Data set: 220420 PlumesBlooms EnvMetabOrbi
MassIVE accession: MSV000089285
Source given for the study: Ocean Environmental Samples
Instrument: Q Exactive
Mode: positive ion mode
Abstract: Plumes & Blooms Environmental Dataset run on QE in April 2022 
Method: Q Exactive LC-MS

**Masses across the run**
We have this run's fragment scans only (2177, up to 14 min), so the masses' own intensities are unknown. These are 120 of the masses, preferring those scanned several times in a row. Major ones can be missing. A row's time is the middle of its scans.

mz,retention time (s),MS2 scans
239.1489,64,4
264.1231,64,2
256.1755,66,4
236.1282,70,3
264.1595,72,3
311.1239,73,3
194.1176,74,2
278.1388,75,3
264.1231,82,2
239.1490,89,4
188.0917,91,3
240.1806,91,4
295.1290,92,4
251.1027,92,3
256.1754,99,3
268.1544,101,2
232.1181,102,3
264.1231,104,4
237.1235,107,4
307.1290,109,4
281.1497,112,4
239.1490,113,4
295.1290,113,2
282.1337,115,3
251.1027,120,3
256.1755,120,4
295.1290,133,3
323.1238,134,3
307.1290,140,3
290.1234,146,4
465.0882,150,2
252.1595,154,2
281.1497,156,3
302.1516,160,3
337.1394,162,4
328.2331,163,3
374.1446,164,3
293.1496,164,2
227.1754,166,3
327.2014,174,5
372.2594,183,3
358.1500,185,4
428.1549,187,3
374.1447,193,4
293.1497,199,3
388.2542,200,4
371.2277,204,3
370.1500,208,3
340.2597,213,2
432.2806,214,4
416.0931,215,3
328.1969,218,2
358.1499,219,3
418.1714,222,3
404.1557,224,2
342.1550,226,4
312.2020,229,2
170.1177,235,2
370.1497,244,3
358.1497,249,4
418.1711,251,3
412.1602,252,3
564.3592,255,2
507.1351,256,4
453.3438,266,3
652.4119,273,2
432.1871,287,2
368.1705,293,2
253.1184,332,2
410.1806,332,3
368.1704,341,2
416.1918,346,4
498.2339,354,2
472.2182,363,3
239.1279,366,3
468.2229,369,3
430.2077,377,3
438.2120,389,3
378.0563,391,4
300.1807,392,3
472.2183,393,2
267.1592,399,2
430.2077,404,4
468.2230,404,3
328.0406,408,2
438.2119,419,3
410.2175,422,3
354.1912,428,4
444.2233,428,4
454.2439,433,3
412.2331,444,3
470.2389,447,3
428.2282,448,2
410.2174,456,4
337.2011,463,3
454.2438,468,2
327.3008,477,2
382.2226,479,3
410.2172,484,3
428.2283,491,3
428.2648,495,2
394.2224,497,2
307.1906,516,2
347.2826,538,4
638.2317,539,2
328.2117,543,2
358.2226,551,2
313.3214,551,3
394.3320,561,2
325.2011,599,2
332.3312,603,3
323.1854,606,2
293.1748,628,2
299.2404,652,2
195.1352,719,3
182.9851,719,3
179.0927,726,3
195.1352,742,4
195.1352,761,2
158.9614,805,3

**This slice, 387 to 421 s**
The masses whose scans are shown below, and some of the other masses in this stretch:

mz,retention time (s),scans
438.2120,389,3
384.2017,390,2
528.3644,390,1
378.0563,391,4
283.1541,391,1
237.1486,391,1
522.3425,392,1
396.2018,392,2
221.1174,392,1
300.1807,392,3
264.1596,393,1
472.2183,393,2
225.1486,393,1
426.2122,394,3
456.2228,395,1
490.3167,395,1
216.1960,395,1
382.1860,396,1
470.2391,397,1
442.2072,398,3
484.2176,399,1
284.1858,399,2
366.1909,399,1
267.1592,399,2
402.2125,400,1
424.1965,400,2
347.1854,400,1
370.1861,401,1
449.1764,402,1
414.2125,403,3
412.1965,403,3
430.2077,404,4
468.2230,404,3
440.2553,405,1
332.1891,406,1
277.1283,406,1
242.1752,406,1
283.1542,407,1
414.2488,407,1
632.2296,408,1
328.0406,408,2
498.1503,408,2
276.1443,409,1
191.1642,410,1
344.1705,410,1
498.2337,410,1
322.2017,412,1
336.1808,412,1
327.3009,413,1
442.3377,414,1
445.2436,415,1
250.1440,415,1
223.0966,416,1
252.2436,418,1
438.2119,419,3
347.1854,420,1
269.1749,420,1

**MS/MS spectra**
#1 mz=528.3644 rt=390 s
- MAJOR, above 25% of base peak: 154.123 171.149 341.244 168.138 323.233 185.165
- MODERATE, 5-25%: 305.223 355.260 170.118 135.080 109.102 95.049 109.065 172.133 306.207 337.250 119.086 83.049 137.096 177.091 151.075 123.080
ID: Fragments with one fitting formula: 172.133 C9H18NO2+, 171.149 C9H19N2O+, 170.118 C9H16NO2+, 168.138 C10H18NO+, 154.123 C9H16NO+, 151.075 C9H11O2+, 137.096 C9H13O+, 135.080 C9H11O+, 123.080 C8H11O+, 119.086 C9H11+, 109.102 C8H13+, 109.065 C7H9O+, 95.049 C6H7O+, 83.049 C5H7O+. Tentative formulas, best first: C27H50N3O7+, score 0.26. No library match.

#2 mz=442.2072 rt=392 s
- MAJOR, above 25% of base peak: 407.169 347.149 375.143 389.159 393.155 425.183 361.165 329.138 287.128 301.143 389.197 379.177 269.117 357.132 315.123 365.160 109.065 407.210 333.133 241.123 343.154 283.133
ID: C21H32NO9+; most likely C21H28O9 as [M+NH4]+. No structure assigned. (p = 0.97).
Fragment ions: m/z 407.169 C21H27O8+ (loss of H2O + NH3); m/z 393.155 C20H25O8+; m/z 389.159 C21H25O7+ (loss of 2 H2O + NH3); m/z 379.177 C20H27O7+ (loss of CH5NO2); m/z 375.143 C20H23O7+; m/z 365.160 C19H25O7+ (loss of C2H7NO2); m/z 361.165 C20H25O6+; m/z 347.149 C19H23O6+; m/z 343.154 C20H23O5+; m/z 333.133 C18H21O6+; m/z 329.138 C19H21O5+; m/z 315.123 C18H19O5+; m/z 301.143 C18H21O4+; m/z 283.133 C18H19O3+; m/z 241.123 C16H17O2+; m/z 109.065 C7H9O+

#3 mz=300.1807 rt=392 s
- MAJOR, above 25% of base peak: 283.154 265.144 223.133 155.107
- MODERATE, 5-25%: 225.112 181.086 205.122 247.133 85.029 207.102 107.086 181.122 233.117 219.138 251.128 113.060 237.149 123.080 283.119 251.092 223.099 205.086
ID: C15H26NO5+; most likely C15H22O5 as [M+NH4]+. No structure assigned. (p = 0.96).
Fragment ions: m/z 283.154 C15H23O5+ (loss of NH3); m/z 265.144 C15H21O4+ (loss of H2O + NH3); m/z 251.128 C14H19O4+; m/z 247.133 C15H19O3+ (loss of 2 H2O + NH3); m/z 237.149 C14H21O3+ (loss of CH5NO2); m/z 233.117 C14H17O3+; m/z 225.112 C12H17O4+ (loss of C3H9NO); m/z 223.133 C13H19O3+ (loss of C2H7NO2); m/z 219.138 C14H19O2+; m/z 207.102 C12H15O3+; m/z 205.122 C13H17O2+; m/z 205.086 C12H13O3+; m/z 181.122 C11H17O2+; m/z 181.086 C10H13O3+; m/z 155.107 C9H15O2+; m/z 123.080 C8H11O+; m/z 113.060 C6H9O2+; m/z 107.086 C8H11+; m/z 85.029 C4H5O2+

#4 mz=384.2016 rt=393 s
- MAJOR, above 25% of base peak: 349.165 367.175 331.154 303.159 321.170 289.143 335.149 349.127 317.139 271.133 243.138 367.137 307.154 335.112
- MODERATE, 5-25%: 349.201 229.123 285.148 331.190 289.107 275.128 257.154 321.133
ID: C19H30NO7+; most likely C19H26O7 as [M+NH4]+. No structure assigned. (p = 0.97).
Fragment ions: m/z 367.175 C19H27O7+ (loss of NH3); m/z 349.165 C19H25O6+ (loss of H2O + NH3); m/z 335.149 C18H23O6+; m/z 331.154 C19H23O5+ (loss of 2 H2O + NH3); m/z 321.170 C18H25O5+ (loss of CH5NO2); m/z 321.133 C17H21O6+; m/z 317.139 C18H21O5+; m/z 307.154 C17H23O5+ (loss of C2H7NO2); m/z 303.159 C18H23O4+; m/z 289.143 C17H21O4+; m/z 289.107 C16H17O5+; m/z 285.148 C18H21O3+; m/z 275.128 C16H19O4+; m/z 271.133 C17H19O3+; m/z 257.154 C17H21O2+; m/z 243.138 C16H19O2+

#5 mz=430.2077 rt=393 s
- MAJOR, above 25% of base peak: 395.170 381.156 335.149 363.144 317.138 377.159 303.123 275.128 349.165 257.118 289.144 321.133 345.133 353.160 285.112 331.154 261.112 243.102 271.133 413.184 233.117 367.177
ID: C20H32NO9+; most likely C20H28O9 as [M+NH4]+. No structure assigned. (p = 0.96).
Fragment ions: m/z 395.170 C20H27O8+ (loss of H2O + NH3); m/z 377.159 C20H25O7+ (loss of 2 H2O + NH3); m/z 363.144 C19H23O7+; m/z 353.160 C18H25O7+ (loss of C2H7NO2); m/z 349.165 C19H25O6+; m/z 345.133 C19H21O6+; m/z 335.149 C18H23O6+; m/z 331.154 C19H23O5+; m/z 321.133 C17H21O6+; m/z 317.138 C18H21O5+; m/z 303.123 C17H19O5+; m/z 289.144 C17H21O4+; m/z 285.112 C17H17O4+; m/z 271.133 C17H19O3+; m/z 233.117 C14H17O3+

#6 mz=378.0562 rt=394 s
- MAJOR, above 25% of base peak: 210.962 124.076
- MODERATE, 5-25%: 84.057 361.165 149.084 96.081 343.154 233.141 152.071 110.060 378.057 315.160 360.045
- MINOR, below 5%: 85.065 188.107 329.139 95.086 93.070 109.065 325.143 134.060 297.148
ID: Fragments with one fitting formula: 152.071 C8H10NO2+, 124.076 C7H10NO+, 110.060 C6H8NO+, 96.081 C6H10N+. Tentative formulas, best first: C18H17ClNO4S+, score 0.33. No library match.

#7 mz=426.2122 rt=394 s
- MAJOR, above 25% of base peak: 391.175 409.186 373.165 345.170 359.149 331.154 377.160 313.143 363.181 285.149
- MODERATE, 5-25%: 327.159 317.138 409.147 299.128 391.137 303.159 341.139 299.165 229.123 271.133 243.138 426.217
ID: C21H32NO8+; most likely C21H28O8 as [M+NH4]+. No structure assigned. (p = 0.96).
Fragment ions: m/z 426.217 C21H32NO8+ (precursor); m/z 409.186 C21H29O8+ (loss of NH3); m/z 391.175 C21H27O7+ (loss of H2O + NH3); m/z 377.160 C20H25O7+; m/z 373.165 C21H25O6+ (loss of 2 H2O + NH3); m/z 363.181 C20H27O6+ (loss of CH5NO2); m/z 359.149 C20H23O6+; m/z 345.170 C20H25O5+; m/z 341.139 C20H21O5+; m/z 331.154 C19H23O5+; m/z 327.159 C20H23O4+; m/z 317.138 C18H21O5+; m/z 313.143 C19H21O4+; m/z 303.159 C18H23O4+; m/z 299.165 C19H23O3+; m/z 299.128 C18H19O4+; m/z 285.149 C18H21O3+; m/z 243.138 C16H19O2+; m/z 229.123 C15H17O2+

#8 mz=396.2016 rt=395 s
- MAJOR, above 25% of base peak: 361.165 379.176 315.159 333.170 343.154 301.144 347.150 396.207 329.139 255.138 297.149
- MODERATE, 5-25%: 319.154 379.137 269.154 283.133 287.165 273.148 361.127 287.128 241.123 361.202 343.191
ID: C20H30NO7+; most likely C20H26O7 as [M+NH4]+. No structure assigned. (p = 0.98).
Fragment ions: m/z 379.176 C20H27O7+ (loss of NH3); m/z 361.165 C20H25O6+ (loss of H2O + NH3); m/z 347.150 C19H23O6+; m/z 343.154 C20H23O5+ (loss of 2 H2O + NH3); m/z 333.170 C19H25O5+ (loss of CH5NO2); m/z 329.139 C19H21O5+; m/z 319.154 C18H23O5+ (loss of C2H7NO2); m/z 315.159 C19H23O4+; m/z 301.144 C18H21O4+; m/z 297.149 C19H21O3+; m/z 287.165 C18H23O3+; m/z 287.128 C17H19O4+; m/z 283.133 C18H19O3+; m/z 273.148 C17H21O3+; m/z 269.154 C18H21O2+; m/z 255.138 C17H19O2+

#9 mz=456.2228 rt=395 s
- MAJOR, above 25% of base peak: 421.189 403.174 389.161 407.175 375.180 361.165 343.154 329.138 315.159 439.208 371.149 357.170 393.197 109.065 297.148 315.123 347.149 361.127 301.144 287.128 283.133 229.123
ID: C22H34NO9+; most likely C22H30O9 as [M+NH4]+. No structure assigned. (p = 0.95).
Fragment ions: m/z 375.180 C21H27O6+; m/z 371.149 C21H23O6+; m/z 361.165 C20H25O6+; m/z 357.170 C21H25O5+; m/z 347.149 C19H23O6+; m/z 343.154 C20H23O5+; m/z 329.138 C19H21O5+; m/z 315.159 C19H23O4+; m/z 297.148 C19H21O3+; m/z 229.123 C15H17O2+; m/z 109.065 C7H9O+

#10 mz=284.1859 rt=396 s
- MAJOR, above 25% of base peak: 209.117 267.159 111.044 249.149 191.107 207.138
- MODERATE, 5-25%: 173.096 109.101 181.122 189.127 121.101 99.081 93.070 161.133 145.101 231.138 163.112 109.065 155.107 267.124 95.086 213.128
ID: C15H26NO4+; most likely C15H22O4 as [M+NH4]+. No structure assigned. (p = 0.99).
Fragment ions: m/z 267.159 C15H23O4+ (loss of NH3); m/z 249.149 C15H21O3+ (loss of H2O + NH3); m/z 231.138 C15H19O2+ (loss of 2 H2O + NH3); m/z 213.128 C15H17O+; m/z 209.117 C12H17O3+ (loss of C3H9NO); m/z 207.138 C13H19O2+ (loss of C2H7NO2); m/z 191.107 C12H15O2+; m/z 189.127 C13H17O+; m/z 181.122 C11H17O2+; m/z 173.096 C12H13O+; m/z 163.112 C11H15O+; m/z 161.133 C12H17+; m/z 155.107 C9H15O2+; m/z 145.101 C11H13+; m/z 121.101 C9H13+; m/z 111.044 C6H7O2+; m/z 109.101 C8H13+; m/z 109.065 C7H9O+; m/z 99.081 C6H11O+; m/z 95.086 C7H11+; m/z 93.070 C7H9+

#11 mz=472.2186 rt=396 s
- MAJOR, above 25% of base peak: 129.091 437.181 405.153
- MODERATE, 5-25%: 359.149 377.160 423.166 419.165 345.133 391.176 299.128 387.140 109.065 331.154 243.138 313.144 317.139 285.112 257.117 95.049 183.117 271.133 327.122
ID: C22H34NO10+; most likely C22H30O10 as [M+NH4]+. No structure assigned. (p = 0.94).
Fragment ions: m/z 437.181 C22H29O9+ (loss of H2O + NH3); m/z 423.166 C21H27O9+; m/z 391.176 C21H27O7+; m/z 377.160 C20H25O7+; m/z 359.149 C20H23O6+; m/z 345.133 C19H21O6+; m/z 331.154 C19H23O5+; m/z 327.122 C19H19O5+; m/z 313.144 C19H21O4+; m/z 257.117 C16H17O3+; m/z 243.138 C16H19O2+; m/z 183.117 C14H15+; m/z 129.091 C7H13O2+; m/z 109.065 C7H9O+; m/z 95.049 C6H7O+

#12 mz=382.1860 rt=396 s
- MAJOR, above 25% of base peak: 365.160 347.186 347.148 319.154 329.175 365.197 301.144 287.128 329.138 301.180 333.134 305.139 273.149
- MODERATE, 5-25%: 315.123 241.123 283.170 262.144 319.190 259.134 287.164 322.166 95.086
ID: The ion is C19H28NO7+. (p = 0.99).
Fragment ions: m/z 365.160 C19H25O7+ (loss of NH3); m/z 347.148 C19H23O6+ (loss of H2O + NH3); m/z 333.134 C18H21O6+; m/z 329.138 C19H21O5+ (loss of 2 H2O + NH3); m/z 322.166 C17H24NO5+ (loss of C2H4O2); m/z 319.154 C18H23O5+ (loss of CH5NO2); m/z 315.123 C18H19O5+; m/z 305.139 C17H21O5+ (loss of C2H7NO2); m/z 301.144 C18H21O4+; m/z 287.164 C18H23O3+ (loss of CH5NO4); m/z 287.128 C17H19O4+; m/z 273.149 C17H21O3+; m/z 262.144 C15H20NO3+; m/z 259.134 C16H19O3+; m/z 241.123 C16H17O2+; m/z 95.086 C7H11+

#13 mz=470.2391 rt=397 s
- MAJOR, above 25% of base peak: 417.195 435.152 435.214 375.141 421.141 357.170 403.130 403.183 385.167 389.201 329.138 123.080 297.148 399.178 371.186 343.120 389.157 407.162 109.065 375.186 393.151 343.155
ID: The ion is C23H36NO9+.

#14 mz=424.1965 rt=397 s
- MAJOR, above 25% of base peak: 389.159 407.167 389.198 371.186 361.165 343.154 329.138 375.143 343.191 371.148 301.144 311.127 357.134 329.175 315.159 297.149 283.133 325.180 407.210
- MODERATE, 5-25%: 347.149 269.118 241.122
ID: C21H30NO8+; most likely C21H26O8 as [M+NH4]+. No structure assigned. (p = 0.93).
Fragment ions: m/z 375.143 C20H23O7+; m/z 361.165 C20H25O6+ (loss of CH5NO2); m/z 357.134 C20H21O6+; m/z 347.149 C19H23O6+ (loss of C2H7NO2); m/z 343.154 C20H23O5+; m/z 329.175 C20H25O4+ (loss of CH5NO4); m/z 329.138 C19H21O5+; m/z 315.159 C19H23O4+; m/z 311.127 C19H19O4+; m/z 301.144 C18H21O4+; m/z 297.149 C19H21O3+; m/z 283.133 C18H19O3+; m/z 241.122 C16H17O2+

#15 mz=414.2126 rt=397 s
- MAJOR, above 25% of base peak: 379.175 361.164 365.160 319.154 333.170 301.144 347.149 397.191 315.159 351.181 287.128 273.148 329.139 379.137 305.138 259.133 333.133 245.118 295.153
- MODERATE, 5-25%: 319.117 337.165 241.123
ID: C20H32NO8+; most likely C20H28O8 as [M+NH4]+. No structure assigned. (p = 0.99).
Fragment ions: m/z 379.175 C20H27O7+ (loss of H2O + NH3); m/z 365.160 C19H25O7+; m/z 361.164 C20H25O6+ (loss of 2 H2O + NH3); m/z 351.181 C19H27O6+ (loss of CH5NO2); m/z 347.149 C19H23O6+; m/z 337.165 C18H25O6+ (loss of C2H7NO2); m/z 333.170 C19H25O5+; m/z 333.133 C18H21O6+; m/z 329.139 C19H21O5+; m/z 319.154 C18H23O5+; m/z 319.117 C17H19O6+; m/z 315.159 C19H23O4+; m/z 305.138 C17H21O5+; m/z 301.144 C18H21O4+; m/z 287.128 C17H19O4+; m/z 273.148 C17H21O3+

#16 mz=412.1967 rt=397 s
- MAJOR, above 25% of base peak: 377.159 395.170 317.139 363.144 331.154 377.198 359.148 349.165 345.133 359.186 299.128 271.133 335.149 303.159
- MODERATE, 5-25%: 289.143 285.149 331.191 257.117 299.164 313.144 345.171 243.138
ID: C20H30NO8+; most likely C20H26O8 as [M+NH4]+. No structure assigned. (p = 0.97).
Fragment ions: m/z 395.170 C20H27O8+ (loss of NH3); m/z 377.159 C20H25O7+ (loss of H2O + NH3); m/z 363.144 C19H23O7+; m/z 359.148 C20H23O6+ (loss of 2 H2O + NH3); m/z 349.165 C19H25O6+ (loss of CH5NO2); m/z 345.133 C19H21O6+; m/z 335.149 C18H23O6+ (loss of C2H7NO2); m/z 331.154 C19H23O5+; m/z 317.139 C18H21O5+; m/z 313.144 C19H21O4+; m/z 303.159 C18H23O4+; m/z 299.164 C19H23O3+; m/z 299.128 C18H19O4+; m/z 289.143 C17H21O4+; m/z 285.149 C18H21O3+; m/z 271.133 C17H19O3+; m/z 243.138 C16H19O2+

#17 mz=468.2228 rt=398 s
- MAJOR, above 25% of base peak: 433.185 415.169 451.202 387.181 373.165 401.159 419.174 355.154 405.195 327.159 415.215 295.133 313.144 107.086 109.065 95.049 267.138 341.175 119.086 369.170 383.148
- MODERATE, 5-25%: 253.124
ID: C23H34NO9+; most likely C23H30O9 as [M+NH4]+. No structure assigned. (p = 0.95).
Fragment ions: m/z 433.185 C23H29O8+ (loss of H2O + NH3); m/z 401.159 C22H25O7+; m/z 387.181 C22H27O6+; m/z 373.165 C21H25O6+; m/z 369.170 C22H25O5+; m/z 355.154 C21H23O5+; m/z 341.175 C21H25O4+; m/z 327.159 C20H23O4+; m/z 119.086 C9H11+; m/z 109.065 C7H9O+; m/z 107.086 C8H11+; m/z 95.049 C6H7O+

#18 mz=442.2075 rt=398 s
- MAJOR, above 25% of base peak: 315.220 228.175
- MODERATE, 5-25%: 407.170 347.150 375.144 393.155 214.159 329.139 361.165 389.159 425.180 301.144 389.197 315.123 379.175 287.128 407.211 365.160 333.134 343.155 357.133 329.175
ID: The ion is C21H32NO9+. (p = 1.00).
Fragment ions: m/z 425.180 C21H29O9+ (loss of NH3); m/z 407.170 C21H27O8+ (loss of H2O + NH3); m/z 393.155 C20H25O8+; m/z 389.159 C21H25O7+ (loss of 2 H2O + NH3); m/z 379.175 C20H27O7+ (loss of CH5NO2); m/z 375.144 C20H23O7+; m/z 365.160 C19H25O7+ (loss of C2H7NO2); m/z 361.165 C20H25O6+; m/z 357.133 C20H21O6+; m/z 347.150 C19H23O6+; m/z 343.155 C20H23O5+; m/z 333.134 C18H21O6+; m/z 329.175 C20H25O4+; m/z 329.139 C19H21O5+; m/z 315.123 C18H19O5+; m/z 301.144 C18H21O4+; m/z 228.175 C16H22N+; m/z 214.159 C15H20N+

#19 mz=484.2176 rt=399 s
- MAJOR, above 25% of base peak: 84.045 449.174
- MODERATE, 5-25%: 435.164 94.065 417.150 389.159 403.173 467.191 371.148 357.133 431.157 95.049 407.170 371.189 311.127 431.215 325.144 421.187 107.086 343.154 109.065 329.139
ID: The ion is C23H34NO10+. (p = 0.99).
Fragment ions: m/z 467.191 C23H31O10+ (loss of NH3); m/z 435.164 C22H27O9+; m/z 421.187 C22H29O8+ (loss of CH5NO2); m/z 407.170 C21H27O8+ (loss of C2H7NO2); m/z 389.159 C21H25O7+; m/z 357.133 C20H21O6+; m/z 343.154 C20H23O5+; m/z 325.144 C20H21O4+; m/z 109.065 C7H9O+; m/z 107.086 C8H11+; m/z 95.049 C6H7O+

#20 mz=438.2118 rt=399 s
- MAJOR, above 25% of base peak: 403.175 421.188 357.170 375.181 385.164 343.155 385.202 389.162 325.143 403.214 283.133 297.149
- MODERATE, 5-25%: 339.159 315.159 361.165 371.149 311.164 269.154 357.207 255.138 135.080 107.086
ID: C22H32NO8+; most likely C22H28O8 as [M+NH4]+. No structure assigned. (p = 0.97).
Fragment ions: m/z 403.175 C22H27O7+ (loss of H2O + NH3); m/z 385.164 C22H25O6+ (loss of 2 H2O + NH3); m/z 375.181 C21H27O6+ (loss of CH5NO2); m/z 371.149 C21H23O6+; m/z 361.165 C20H25O6+ (loss of C2H7NO2); m/z 357.170 C21H25O5+; m/z 343.155 C20H23O5+; m/z 339.159 C21H23O4+; m/z 325.143 C20H21O4+; m/z 315.159 C19H23O4+; m/z 311.164 C20H23O3+; m/z 297.149 C19H21O3+; m/z 269.154 C18H21O2+; m/z 255.138 C17H19O2+; m/z 135.080 C9H11O+; m/z 107.086 C8H11+

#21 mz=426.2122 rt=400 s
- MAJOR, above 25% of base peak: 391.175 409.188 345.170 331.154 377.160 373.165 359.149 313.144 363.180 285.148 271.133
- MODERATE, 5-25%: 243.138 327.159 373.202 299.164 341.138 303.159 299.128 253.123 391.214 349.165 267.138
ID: C21H32NO8+; most likely C21H28O8 as [M+NH4]+. No structure assigned. (p = 0.93).
Fragment ions: m/z 391.175 C21H27O7+ (loss of H2O + NH3); m/z 377.160 C20H25O7+; m/z 373.165 C21H25O6+ (loss of 2 H2O + NH3); m/z 363.180 C20H27O6+ (loss of CH5NO2); m/z 359.149 C20H23O6+; m/z 349.165 C19H25O6+ (loss of C2H7NO2); m/z 345.170 C20H25O5+; m/z 341.138 C20H21O5+; m/z 331.154 C19H23O5+; m/z 327.159 C20H23O4+; m/z 313.144 C19H21O4+; m/z 303.159 C18H23O4+; m/z 299.164 C19H23O3+; m/z 299.128 C18H19O4+; m/z 285.148 C18H21O3+; m/z 267.138 C18H19O2+; m/z 243.138 C16H19O2+

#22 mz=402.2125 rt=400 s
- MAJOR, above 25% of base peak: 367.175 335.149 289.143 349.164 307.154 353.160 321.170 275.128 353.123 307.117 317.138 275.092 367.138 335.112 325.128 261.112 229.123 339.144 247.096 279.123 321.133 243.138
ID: C19H32NO8+; most likely C19H28O8 as [M+NH4]+. No structure assigned. (p = 0.93).
Fragment ions: m/z 367.175 C19H27O7+ (loss of H2O + NH3); m/z 353.160 C18H25O7+; m/z 349.164 C19H25O6+ (loss of 2 H2O + NH3); m/z 339.144 C17H23O7+; m/z 335.149 C18H23O6+; m/z 325.128 C16H21O7+; m/z 321.170 C18H25O5+; m/z 321.133 C17H21O6+; m/z 317.138 C18H21O5+; m/z 307.154 C17H23O5+; m/z 307.117 C16H19O6+; m/z 289.143 C17H21O4+; m/z 275.128 C16H19O4+; m/z 243.138 C16H19O2+

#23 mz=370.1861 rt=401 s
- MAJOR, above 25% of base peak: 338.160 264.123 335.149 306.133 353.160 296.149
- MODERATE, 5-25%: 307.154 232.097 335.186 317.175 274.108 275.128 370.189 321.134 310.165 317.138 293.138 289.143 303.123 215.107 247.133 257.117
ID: The ion is C18H28NO7+. (p = 0.99).
Fragment ions: m/z 370.189 C18H28NO7+ (precursor); m/z 353.160 C18H25O7+ (loss of NH3); m/z 338.160 C17H24NO6+ (loss of CH4O); m/z 335.149 C18H23O6+ (loss of H2O + NH3); m/z 321.134 C17H21O6+; m/z 317.138 C18H21O5+ (loss of 2 H2O + NH3); m/z 310.165 C16H24NO5+ (loss of C2H4O2); m/z 307.154 C17H23O5+ (loss of CH5NO2); m/z 306.133 C16H20NO5+; m/z 303.123 C17H19O5+; m/z 296.149 C15H22NO5+ (loss of C3H6O2); m/z 293.138 C16H21O5+ (loss of C2H7NO2); m/z 289.143 C17H21O4+; m/z 275.128 C16H19O4+; m/z 274.108 C15H16NO4+; m/z 264.123 C14H18NO4+; m/z 257.117 C16H17O3+; m/z 247.133 C15H19O3+

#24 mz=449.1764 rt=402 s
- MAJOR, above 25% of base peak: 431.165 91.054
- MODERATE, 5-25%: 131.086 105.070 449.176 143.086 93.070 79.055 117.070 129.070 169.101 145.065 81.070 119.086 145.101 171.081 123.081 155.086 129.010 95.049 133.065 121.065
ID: Precursor ion composition C18H29N2O11+; no structure assigned.
Fragment ions: m/z 449.176 C18H29N2O11+ (precursor); m/z 431.165 C18H27N2O10+ (loss of H2O); m/z 171.081 C12H11O+; m/z 169.101 C13H13+; m/z 155.086 C12H11+; m/z 145.101 C11H13+; m/z 145.065 C10H9O+; m/z 143.086 C11H11+; m/z 133.065 C9H9O+; m/z 131.086 C10H11+; m/z 129.070 C10H9+; m/z 123.081 C8H11O+; m/z 121.065 C8H9O+; m/z 119.086 C9H11+; m/z 117.070 C9H9+; m/z 105.070 C8H9+; m/z 95.049 C6H7O+; m/z 93.070 C7H9+; m/z 91.054 C7H7+; m/z 81.070 C6H9+; m/z 79.055 C6H7+

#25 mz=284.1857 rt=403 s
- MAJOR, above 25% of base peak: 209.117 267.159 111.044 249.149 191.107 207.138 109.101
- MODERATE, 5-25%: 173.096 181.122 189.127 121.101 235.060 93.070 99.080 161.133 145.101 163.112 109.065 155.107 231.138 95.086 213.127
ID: C15H26NO4+; most likely C15H22O4 as [M+NH4]+. No structure assigned. (p = 1.00).
Fragment ions: m/z 267.159 C15H23O4+ (loss of NH3); m/z 249.149 C15H21O3+ (loss of H2O + NH3); m/z 231.138 C15H19O2+ (loss of 2 H2O + NH3); m/z 213.127 C15H17O+; m/z 209.117 C12H17O3+ (loss of C3H9NO); m/z 207.138 C13H19O2+ (loss of C2H7NO2); m/z 191.107 C12H15O2+; m/z 189.127 C13H17O+; m/z 181.122 C11H17O2+; m/z 173.096 C12H13O+; m/z 163.112 C11H15O+; m/z 161.133 C12H17+; m/z 155.107 C9H15O2+; m/z 145.101 C11H13+; m/z 121.101 C9H13+; m/z 111.044 C6H7O2+; m/z 109.101 C8H13+; m/z 109.065 C7H9O+; m/z 99.080 C6H11O+; m/z 95.086 C7H11+; m/z 93.070 C7H9+

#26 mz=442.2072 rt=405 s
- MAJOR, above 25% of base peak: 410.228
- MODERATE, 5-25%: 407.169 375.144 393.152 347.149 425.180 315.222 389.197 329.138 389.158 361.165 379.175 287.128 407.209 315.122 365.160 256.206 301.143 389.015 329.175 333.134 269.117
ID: The ion is C21H32NO9+. This scan alone may not settle the call. Much of the strong signal is not assigned to this ion.

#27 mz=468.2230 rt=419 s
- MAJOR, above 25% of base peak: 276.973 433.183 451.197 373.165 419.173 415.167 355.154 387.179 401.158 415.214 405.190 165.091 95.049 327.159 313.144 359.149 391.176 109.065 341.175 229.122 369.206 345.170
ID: C23H34NO9+; most likely C23H30O9 as [M+NH4]+. No structure assigned. (p = 0.94).
Fragment ions: m/z 451.197 C23H31O9+ (loss of NH3); m/z 405.190 C22H29O7+ (loss of CH5NO2); m/z 391.176 C21H27O7+ (loss of C2H7NO2); m/z 373.165 C21H25O6+; m/z 359.149 C20H23O6+; m/z 355.154 C21H23O5+; m/z 345.170 C20H25O5+; m/z 341.175 C21H25O4+; m/z 327.159 C20H23O4+; m/z 229.122 C15H17O2+; m/z 165.091 C10H13O2+; m/z 109.065 C7H9O+; m/z 95.049 C6H7O+

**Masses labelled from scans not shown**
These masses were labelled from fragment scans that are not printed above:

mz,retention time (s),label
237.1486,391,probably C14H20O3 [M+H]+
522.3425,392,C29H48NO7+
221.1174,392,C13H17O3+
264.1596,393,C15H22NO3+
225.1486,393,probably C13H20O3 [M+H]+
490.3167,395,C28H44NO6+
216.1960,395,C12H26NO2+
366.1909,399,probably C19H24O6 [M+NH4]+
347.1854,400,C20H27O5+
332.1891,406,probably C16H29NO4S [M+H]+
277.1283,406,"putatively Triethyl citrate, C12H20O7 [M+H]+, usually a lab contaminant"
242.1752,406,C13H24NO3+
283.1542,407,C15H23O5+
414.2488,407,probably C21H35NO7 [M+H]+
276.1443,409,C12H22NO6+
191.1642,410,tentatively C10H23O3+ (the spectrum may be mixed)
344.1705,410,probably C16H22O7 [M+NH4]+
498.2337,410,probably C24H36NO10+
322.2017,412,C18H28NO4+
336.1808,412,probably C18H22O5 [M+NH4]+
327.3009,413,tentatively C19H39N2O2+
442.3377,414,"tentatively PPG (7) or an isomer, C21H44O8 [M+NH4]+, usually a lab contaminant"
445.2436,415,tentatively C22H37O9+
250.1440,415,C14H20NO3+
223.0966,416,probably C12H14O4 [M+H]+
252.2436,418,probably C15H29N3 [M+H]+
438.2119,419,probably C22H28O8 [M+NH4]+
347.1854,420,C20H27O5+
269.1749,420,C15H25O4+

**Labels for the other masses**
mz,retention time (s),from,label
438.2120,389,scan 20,probably C22H28O8 [M+NH4]+
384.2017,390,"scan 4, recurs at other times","probably C19H26O7 [M+NH4]+ (perhaps background, or a peak's tail)"
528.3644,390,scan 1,not assigned
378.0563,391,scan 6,not assigned
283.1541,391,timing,probably [M+H]+ of the molecule that gives 300.1807 (C15H22O5)
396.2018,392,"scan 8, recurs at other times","probably C20H26O7 [M+NH4]+ (perhaps background, or a peak's tail)"
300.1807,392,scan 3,probably C15H22O5 [M+NH4]+
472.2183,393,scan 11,probably C22H30O10 [M+NH4]+
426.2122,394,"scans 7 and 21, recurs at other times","probably C21H28O8 [M+NH4]+ (perhaps background, or a peak's tail)"
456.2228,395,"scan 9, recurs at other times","probably C22H30O9 [M+NH4]+ (perhaps background, or a peak's tail)"
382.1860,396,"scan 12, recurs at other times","C19H28NO7+ (perhaps background, or a peak's tail)"
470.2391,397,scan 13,probably C23H36NO9+
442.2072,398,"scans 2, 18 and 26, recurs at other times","probably C21H28O9 [M+NH4]+ (perhaps background, or a peak's tail)"
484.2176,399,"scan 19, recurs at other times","C23H34NO10+ (perhaps background, or a peak's tail)"
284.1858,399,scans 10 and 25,probably C15H22O4 [M+NH4]+
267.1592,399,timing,probably [M+H]+ of the molecule that gives 284.1858 (C15H22O4)
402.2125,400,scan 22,probably C19H28O8 [M+NH4]+
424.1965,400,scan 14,probably C21H26O8 [M+NH4]+
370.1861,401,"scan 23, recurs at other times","C18H28NO7+ (perhaps background, or a peak's tail)"
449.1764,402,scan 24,C18H29N2O11+
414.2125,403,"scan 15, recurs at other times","probably C20H28O8 [M+NH4]+ (perhaps background, or a peak's tail)"
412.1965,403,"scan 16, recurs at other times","probably C20H26O8 [M+NH4]+ (perhaps background, or a peak's tail)"
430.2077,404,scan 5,probably C20H28O9 [M+NH4]+
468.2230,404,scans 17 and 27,probably C23H30O9 [M+NH4]+
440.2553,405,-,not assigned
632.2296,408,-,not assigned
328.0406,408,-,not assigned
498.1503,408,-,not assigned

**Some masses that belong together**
- At 392 s, 2 masses probably come from one molecule, C15H22O5: 300.1807 [M+NH4]+ and 283.1541 [M+H]+.
- At 399 s, 2 masses probably come from one molecule, C15H22O4: 284.1858 [M+NH4]+ and 267.1592 [M+H]+.